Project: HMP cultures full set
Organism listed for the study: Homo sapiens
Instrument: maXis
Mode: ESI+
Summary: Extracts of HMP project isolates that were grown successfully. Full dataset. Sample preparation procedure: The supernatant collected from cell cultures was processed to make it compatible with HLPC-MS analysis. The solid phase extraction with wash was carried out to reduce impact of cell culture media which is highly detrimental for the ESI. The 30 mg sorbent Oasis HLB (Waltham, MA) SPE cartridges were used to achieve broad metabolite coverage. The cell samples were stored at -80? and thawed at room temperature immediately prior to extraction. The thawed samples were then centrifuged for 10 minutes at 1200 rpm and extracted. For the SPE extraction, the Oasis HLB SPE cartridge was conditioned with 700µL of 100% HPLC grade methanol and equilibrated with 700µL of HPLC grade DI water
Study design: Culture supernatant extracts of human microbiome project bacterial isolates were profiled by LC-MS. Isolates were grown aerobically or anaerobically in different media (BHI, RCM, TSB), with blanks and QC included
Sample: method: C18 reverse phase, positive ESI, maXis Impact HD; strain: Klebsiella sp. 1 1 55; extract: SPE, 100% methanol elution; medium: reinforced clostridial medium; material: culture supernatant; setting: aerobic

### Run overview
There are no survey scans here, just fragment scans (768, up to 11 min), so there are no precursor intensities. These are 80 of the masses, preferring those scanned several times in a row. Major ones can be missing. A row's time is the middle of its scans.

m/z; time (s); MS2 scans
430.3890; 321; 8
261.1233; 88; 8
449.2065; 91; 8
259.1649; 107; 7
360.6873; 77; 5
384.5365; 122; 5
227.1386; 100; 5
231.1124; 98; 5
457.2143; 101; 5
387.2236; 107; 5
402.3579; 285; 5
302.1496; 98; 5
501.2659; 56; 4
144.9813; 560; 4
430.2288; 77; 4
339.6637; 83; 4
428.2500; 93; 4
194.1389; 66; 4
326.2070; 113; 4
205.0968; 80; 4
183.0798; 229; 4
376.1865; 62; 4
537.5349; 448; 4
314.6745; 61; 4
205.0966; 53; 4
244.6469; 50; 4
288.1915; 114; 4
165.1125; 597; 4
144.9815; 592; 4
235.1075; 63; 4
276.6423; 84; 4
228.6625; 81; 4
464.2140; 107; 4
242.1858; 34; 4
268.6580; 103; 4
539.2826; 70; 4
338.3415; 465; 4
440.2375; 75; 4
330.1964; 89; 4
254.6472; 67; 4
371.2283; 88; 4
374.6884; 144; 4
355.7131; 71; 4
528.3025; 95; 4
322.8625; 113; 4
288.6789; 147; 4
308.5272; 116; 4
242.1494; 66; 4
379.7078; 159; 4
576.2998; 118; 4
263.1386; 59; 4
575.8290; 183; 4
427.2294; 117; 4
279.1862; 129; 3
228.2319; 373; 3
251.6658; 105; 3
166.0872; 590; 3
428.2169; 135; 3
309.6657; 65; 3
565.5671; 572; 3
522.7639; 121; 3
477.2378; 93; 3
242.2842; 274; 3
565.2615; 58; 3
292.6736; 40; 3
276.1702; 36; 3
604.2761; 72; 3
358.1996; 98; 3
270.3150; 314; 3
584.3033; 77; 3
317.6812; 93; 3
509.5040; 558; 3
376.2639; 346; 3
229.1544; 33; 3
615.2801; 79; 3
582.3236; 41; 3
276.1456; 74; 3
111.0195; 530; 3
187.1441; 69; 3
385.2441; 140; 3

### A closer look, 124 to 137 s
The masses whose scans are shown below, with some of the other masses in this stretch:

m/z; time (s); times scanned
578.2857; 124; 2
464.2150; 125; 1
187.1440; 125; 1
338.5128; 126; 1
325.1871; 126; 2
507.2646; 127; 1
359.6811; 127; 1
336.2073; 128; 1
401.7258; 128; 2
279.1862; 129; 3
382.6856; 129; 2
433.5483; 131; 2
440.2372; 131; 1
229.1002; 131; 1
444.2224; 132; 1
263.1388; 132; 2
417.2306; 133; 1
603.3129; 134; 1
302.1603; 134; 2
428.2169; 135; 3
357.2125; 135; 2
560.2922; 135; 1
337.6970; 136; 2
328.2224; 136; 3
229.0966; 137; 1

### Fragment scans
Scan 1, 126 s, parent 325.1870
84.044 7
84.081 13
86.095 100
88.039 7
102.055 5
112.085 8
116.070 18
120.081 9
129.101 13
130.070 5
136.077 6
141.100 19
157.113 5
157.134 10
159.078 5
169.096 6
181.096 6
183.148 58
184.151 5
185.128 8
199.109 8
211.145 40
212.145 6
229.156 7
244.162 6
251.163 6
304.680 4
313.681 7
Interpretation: Formula candidates: C15H25N4O4+ 0.17. By mass alone: 157.134 C8H17N2O+, 116.070 C5H10NO2+, 88.039 C3H6NO2+, 86.095 C5H12N+, 84.081 C5H10N+, 84.044 C4H6NO+. Often a marker: 86.095 (leucine or isoleucine immonium); isomers are possible.

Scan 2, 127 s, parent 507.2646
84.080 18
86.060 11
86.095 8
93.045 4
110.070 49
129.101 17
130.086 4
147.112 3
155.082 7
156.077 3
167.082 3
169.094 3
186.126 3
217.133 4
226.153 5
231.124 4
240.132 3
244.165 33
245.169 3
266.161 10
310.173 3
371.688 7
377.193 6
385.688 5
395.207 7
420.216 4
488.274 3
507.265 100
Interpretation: By mass alone: 147.112 C6H15N2O2+, 86.095 C5H12N+, 86.060 C4H8NO+, 84.080 C5H10N+. Often a marker: 86.095 (leucine or isoleucine immonium), 84.080 (lysine or pipecolate immonium); isomers are possible.

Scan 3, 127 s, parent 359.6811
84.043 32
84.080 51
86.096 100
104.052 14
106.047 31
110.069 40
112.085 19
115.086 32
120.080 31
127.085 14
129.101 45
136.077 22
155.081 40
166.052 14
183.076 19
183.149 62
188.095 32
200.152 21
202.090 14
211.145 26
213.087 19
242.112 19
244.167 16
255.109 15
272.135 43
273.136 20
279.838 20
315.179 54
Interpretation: By mass alone: 115.086 C5H11N2O+, 86.096 C5H12N+, 84.080 C5H10N+. Often a marker: 86.096 (leucine or isoleucine immonium), 84.080 (lysine or pipecolate immonium); isomers are possible.

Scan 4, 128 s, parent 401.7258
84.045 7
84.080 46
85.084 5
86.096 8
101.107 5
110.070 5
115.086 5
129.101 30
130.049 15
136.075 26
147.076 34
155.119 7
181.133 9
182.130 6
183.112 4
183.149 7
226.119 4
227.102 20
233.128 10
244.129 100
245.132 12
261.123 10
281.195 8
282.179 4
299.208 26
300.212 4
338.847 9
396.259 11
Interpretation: By mass alone: 155.119 C8H15N2O+, 115.086 C5H11N2O+, 86.096 C5H12N+, 84.080 C5H10N+, 84.045 C4H6NO+. Often a marker: 84.080 (lysine or pipecolate immonium); isomers are possible.

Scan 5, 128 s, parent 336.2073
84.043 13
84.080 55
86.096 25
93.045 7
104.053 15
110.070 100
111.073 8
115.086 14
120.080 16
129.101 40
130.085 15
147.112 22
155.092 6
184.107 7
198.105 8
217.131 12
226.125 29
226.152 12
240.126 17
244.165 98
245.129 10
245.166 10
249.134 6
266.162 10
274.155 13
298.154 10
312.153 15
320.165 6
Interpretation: By mass alone: 115.086 C5H11N2O+, 86.096 C5H12N+, 84.080 C5H10N+. Often a marker: 86.096 (leucine or isoleucine immonium), 84.080 (lysine or pipecolate immonium); isomers are possible.

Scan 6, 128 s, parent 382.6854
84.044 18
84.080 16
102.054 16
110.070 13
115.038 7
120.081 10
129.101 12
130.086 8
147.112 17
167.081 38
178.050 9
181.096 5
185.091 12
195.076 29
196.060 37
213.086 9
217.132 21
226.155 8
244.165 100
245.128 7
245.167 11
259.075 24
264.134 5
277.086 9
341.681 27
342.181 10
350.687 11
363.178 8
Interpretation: By mass alone: 102.054 C4H8NO2+, 84.080 C5H10N+, 84.044 C4H6NO+. Often a marker: 84.080 (lysine or pipecolate immonium), 84.044 (glutamate or glutamine fragment); isomers are possible.

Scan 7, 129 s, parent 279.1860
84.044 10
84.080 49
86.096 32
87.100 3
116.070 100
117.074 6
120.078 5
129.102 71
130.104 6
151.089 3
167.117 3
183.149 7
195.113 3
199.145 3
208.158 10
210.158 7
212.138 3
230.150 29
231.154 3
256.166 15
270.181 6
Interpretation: Tentative composition C19H23N2+. This scan alone may not settle the call. Some main peaks are unassigned, so the spectrum may be mixed.

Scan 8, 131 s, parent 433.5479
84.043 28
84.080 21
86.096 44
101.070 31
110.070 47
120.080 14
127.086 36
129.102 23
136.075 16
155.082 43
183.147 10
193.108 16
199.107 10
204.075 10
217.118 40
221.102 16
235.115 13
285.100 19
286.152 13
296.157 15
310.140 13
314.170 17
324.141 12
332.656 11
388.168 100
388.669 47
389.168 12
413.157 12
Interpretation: By mass alone: 101.070 C4H9N2O+, 86.096 C5H12N+, 84.080 C5H10N+. Often a marker: 86.096 (leucine or isoleucine immonium), 84.080 (lysine or pipecolate immonium); isomers are possible.

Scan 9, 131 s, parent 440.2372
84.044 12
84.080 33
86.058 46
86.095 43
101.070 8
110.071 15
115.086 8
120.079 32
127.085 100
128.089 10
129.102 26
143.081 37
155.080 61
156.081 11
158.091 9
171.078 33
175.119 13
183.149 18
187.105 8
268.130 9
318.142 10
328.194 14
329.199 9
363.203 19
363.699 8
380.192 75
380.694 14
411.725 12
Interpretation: By mass alone: 115.086 C5H11N2O+, 101.070 C4H9N2O+, 86.095 C5H12N+, 84.080 C5H10N+, 84.044 C4H6NO+. Often a marker: 86.095 (leucine or isoleucine immonium), 84.080 (lysine or pipecolate immonium); isomers are possible.

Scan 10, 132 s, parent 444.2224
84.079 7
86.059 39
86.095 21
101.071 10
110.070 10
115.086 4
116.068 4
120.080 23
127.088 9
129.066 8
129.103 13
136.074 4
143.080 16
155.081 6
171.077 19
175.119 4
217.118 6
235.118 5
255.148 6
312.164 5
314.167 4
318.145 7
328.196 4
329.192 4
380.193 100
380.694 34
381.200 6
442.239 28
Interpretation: By mass alone: 101.071 C4H9N2O+, 86.095 C5H12N+, 86.059 C4H8NO+, 84.079 C5H10N+. Often a marker: 86.095 (leucine or isoleucine immonium); isomers are possible.

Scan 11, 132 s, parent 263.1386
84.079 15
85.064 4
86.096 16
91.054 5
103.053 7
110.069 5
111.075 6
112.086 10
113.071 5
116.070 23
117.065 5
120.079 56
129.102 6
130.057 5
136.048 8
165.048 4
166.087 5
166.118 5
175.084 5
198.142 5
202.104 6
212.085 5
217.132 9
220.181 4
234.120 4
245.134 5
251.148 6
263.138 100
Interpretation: C14H19N2O3+; most likely C14H18N2O3 as [M+H]+. No structure assigned. Estimated probability 0.83.
Annotated peaks:
263.138: precursor
217.132: C13H17N2O+ (loss of CH2O2)
166.087: C9H12NO2+ (loss of C5H7NO)
117.065: C4H9N2O2+ (loss of C10H10O)
116.070: C5H10NO2+ (loss of C9H9NO)
113.071: C5H9N2O+ (loss of C9H10O2)
103.053: C8H7+ (loss of C6H12N2O3)
91.054: C7H7+ (loss of C7H12N2O3)
86.096: C5H12N+ (loss of C9H7NO3)
85.064: C5H9O+ (loss of C9H10N2O2)

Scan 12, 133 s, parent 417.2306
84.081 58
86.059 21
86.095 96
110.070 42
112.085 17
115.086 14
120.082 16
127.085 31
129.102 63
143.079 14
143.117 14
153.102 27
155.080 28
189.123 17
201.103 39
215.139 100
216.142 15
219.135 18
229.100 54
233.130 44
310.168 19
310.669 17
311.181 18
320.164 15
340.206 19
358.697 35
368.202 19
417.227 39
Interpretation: By mass alone: 115.086 C5H11N2O+, 86.095 C5H12N+, 86.059 C4H8NO+, 84.081 C5H10N+. Often a marker: 86.095 (leucine or isoleucine immonium), 84.081 (lysine or pipecolate immonium); isomers are possible.

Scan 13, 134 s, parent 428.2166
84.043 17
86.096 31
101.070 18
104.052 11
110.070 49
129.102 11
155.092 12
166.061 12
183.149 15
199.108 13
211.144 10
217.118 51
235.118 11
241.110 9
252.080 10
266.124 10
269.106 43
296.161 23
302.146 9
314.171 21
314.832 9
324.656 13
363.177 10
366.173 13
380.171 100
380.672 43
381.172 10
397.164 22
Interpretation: By mass alone: 101.070 C4H9N2O+, 86.096 C5H12N+. Often a marker: 86.096 (leucine or isoleucine immonium); isomers are possible.

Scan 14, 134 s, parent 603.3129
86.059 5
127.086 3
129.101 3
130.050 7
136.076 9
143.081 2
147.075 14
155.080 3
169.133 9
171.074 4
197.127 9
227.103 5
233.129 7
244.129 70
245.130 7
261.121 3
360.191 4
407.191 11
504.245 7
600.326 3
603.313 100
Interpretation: Likely CC(C)C(N)C(=O)N1CCCC1C(=O)NC(Cc1ccc(O)cc1)C(=O)N1CCCC1C(=O)NC(CCC(N)=O)C(=O)O or a close isomer (C29H42N6O8, [M+H]+). Estimated probability 0.76.
Annotated peaks:
603.313: precursor
504.245: C24H34N5O7+ (loss of C5H9NO)
407.191: C19H27N4O6+ (loss of C10H16N2O2)
360.191: C19H26N3O4+
244.129: C10H18N3O4+
233.129: C13H17N2O2+
197.127: C10H17N2O2+
169.133: C9H17N2O+
147.075: C5H11N2O3+
136.076: C8H10NO+
130.050: C5H8NO3+
127.086: C6H11N2O+
86.059: C4H8NO+

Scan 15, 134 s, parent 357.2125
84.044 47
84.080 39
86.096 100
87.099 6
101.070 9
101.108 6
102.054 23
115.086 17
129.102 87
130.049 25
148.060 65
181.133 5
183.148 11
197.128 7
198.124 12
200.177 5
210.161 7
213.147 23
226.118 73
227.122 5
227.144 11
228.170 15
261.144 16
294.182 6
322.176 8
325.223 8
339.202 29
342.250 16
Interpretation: C16H29N4O5+; most likely C16H28N4O5 as [M+H]+. No structure assigned. Estimated probability 0.87.
Annotated peaks:
339.202: C16H27N4O4+ (loss of H2O)
322.176: C16H24N3O4+ (loss of H2O + NH3)
294.182: C15H24N3O3+ (loss of CH5NO2)
261.144: C11H21N2O5+ (loss of C5H8N2)
228.170: C11H22N3O2+ (loss of C5H7NO3)
226.118: C10H16N3O3+ (loss of C6H13NO2)
213.147: C12H21O3+ (loss of C4H8N4O2)
197.128: C10H17N2O2+ (loss of C6H12N2O3)
183.148: C10H19N2O+ (loss of C6H10N2O4)
181.133: C10H17N2O+ (loss of C6H12N2O4)
148.060: C5H10NO4+
130.049: C5H8NO3+
115.086: C5H11N2O+
102.054: C4H8NO2+
101.108: C5H13N2+
101.070: C4H9N2O+
86.096: C5H12N+
84.080: C5H10N+
84.044: C4H6NO+

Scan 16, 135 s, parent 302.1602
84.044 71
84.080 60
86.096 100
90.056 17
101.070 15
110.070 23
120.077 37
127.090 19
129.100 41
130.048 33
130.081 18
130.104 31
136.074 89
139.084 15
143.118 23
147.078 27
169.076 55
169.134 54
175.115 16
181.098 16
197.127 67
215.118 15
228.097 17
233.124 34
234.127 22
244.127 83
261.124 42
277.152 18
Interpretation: By mass alone: 143.118 C7H15N2O+, 101.070 C4H9N2O+, 86.096 C5H12N+, 84.080 C5H10N+, 84.044 C4H6NO+. Often a marker: 86.096 (leucine or isoleucine immonium), 84.080 (lysine or pipecolate immonium), 84.044 (glutamate or glutamine fragment); isomers are possible.

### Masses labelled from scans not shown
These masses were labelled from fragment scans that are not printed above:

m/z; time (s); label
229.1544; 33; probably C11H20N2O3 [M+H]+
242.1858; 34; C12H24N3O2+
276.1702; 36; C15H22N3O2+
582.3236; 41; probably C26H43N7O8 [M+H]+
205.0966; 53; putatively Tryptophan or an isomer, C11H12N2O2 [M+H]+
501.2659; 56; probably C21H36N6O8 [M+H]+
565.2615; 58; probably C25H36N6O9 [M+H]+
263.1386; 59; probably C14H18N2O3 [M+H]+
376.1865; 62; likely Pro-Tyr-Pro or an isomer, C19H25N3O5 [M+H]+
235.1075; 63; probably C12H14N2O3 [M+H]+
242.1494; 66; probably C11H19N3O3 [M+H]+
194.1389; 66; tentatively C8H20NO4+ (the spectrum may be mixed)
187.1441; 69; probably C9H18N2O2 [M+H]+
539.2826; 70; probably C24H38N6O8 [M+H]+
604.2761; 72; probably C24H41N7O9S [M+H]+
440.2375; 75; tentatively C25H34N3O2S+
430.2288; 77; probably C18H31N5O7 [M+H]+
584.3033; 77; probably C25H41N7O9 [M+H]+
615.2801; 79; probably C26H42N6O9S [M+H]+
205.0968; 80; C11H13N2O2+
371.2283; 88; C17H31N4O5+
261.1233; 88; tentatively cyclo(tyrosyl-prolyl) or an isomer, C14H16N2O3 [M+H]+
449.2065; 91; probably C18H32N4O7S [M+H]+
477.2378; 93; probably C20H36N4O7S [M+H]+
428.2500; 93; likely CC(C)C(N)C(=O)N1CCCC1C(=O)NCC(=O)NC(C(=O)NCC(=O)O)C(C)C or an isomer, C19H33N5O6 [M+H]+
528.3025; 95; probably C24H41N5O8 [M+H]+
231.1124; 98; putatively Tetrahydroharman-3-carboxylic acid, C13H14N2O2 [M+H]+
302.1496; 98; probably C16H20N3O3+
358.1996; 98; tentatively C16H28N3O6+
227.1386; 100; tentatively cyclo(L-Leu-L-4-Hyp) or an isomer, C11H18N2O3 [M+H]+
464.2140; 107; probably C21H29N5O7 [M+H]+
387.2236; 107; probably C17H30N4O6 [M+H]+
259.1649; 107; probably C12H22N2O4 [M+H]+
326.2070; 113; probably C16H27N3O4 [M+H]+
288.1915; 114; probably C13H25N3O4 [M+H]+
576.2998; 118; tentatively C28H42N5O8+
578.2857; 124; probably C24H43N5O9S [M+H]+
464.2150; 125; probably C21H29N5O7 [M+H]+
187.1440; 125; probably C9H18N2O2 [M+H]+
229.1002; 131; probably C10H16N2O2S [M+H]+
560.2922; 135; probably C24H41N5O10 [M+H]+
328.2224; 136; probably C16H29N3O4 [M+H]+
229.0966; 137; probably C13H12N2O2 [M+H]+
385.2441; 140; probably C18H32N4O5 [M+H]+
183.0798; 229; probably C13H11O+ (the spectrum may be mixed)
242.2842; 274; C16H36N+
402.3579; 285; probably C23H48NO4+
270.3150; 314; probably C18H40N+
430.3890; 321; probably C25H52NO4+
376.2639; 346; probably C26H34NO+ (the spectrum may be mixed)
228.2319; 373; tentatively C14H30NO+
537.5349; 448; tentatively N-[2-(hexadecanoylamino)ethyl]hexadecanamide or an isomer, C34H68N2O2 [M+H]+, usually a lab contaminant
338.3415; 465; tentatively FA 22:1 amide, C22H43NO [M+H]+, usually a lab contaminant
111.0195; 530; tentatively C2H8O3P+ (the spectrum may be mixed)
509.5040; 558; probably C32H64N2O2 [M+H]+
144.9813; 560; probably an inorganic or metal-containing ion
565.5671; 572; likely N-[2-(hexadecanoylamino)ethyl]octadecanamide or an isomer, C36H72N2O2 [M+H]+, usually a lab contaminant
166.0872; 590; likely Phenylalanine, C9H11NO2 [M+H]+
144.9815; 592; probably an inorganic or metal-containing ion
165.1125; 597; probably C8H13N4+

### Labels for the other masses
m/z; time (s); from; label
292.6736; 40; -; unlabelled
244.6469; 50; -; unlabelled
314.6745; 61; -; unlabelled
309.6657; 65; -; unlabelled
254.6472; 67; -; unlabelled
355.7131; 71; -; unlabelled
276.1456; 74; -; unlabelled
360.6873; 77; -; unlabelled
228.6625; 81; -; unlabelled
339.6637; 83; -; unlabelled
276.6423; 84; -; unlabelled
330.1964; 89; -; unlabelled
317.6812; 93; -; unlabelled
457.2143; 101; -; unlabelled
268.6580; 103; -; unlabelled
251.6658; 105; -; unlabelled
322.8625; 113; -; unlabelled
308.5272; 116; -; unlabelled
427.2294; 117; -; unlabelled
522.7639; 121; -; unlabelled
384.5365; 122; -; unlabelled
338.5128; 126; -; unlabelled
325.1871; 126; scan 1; unlabelled
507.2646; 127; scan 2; unlabelled
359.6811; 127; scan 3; unlabelled
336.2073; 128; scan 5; unlabelled
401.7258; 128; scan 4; unlabelled
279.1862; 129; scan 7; tentatively C19H23N2+ (the spectrum may be mixed)
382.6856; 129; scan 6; unlabelled
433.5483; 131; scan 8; unlabelled
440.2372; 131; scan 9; unlabelled
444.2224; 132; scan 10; unlabelled
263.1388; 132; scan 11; probably C14H18N2O3 [M+H]+
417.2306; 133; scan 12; unlabelled
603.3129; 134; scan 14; likely CC(C)C(N)C(=O)N1CCCC1C(=O)NC(Cc1ccc(O)cc1)C(=O)N1CCCC1C(=O)NC(CCC(N)=O)C(=O)O or an isomer, C29H42N6O8 [M+H]+
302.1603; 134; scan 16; unlabelled
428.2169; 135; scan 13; unlabelled
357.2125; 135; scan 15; probably C16H28N4O5 [M+H]+
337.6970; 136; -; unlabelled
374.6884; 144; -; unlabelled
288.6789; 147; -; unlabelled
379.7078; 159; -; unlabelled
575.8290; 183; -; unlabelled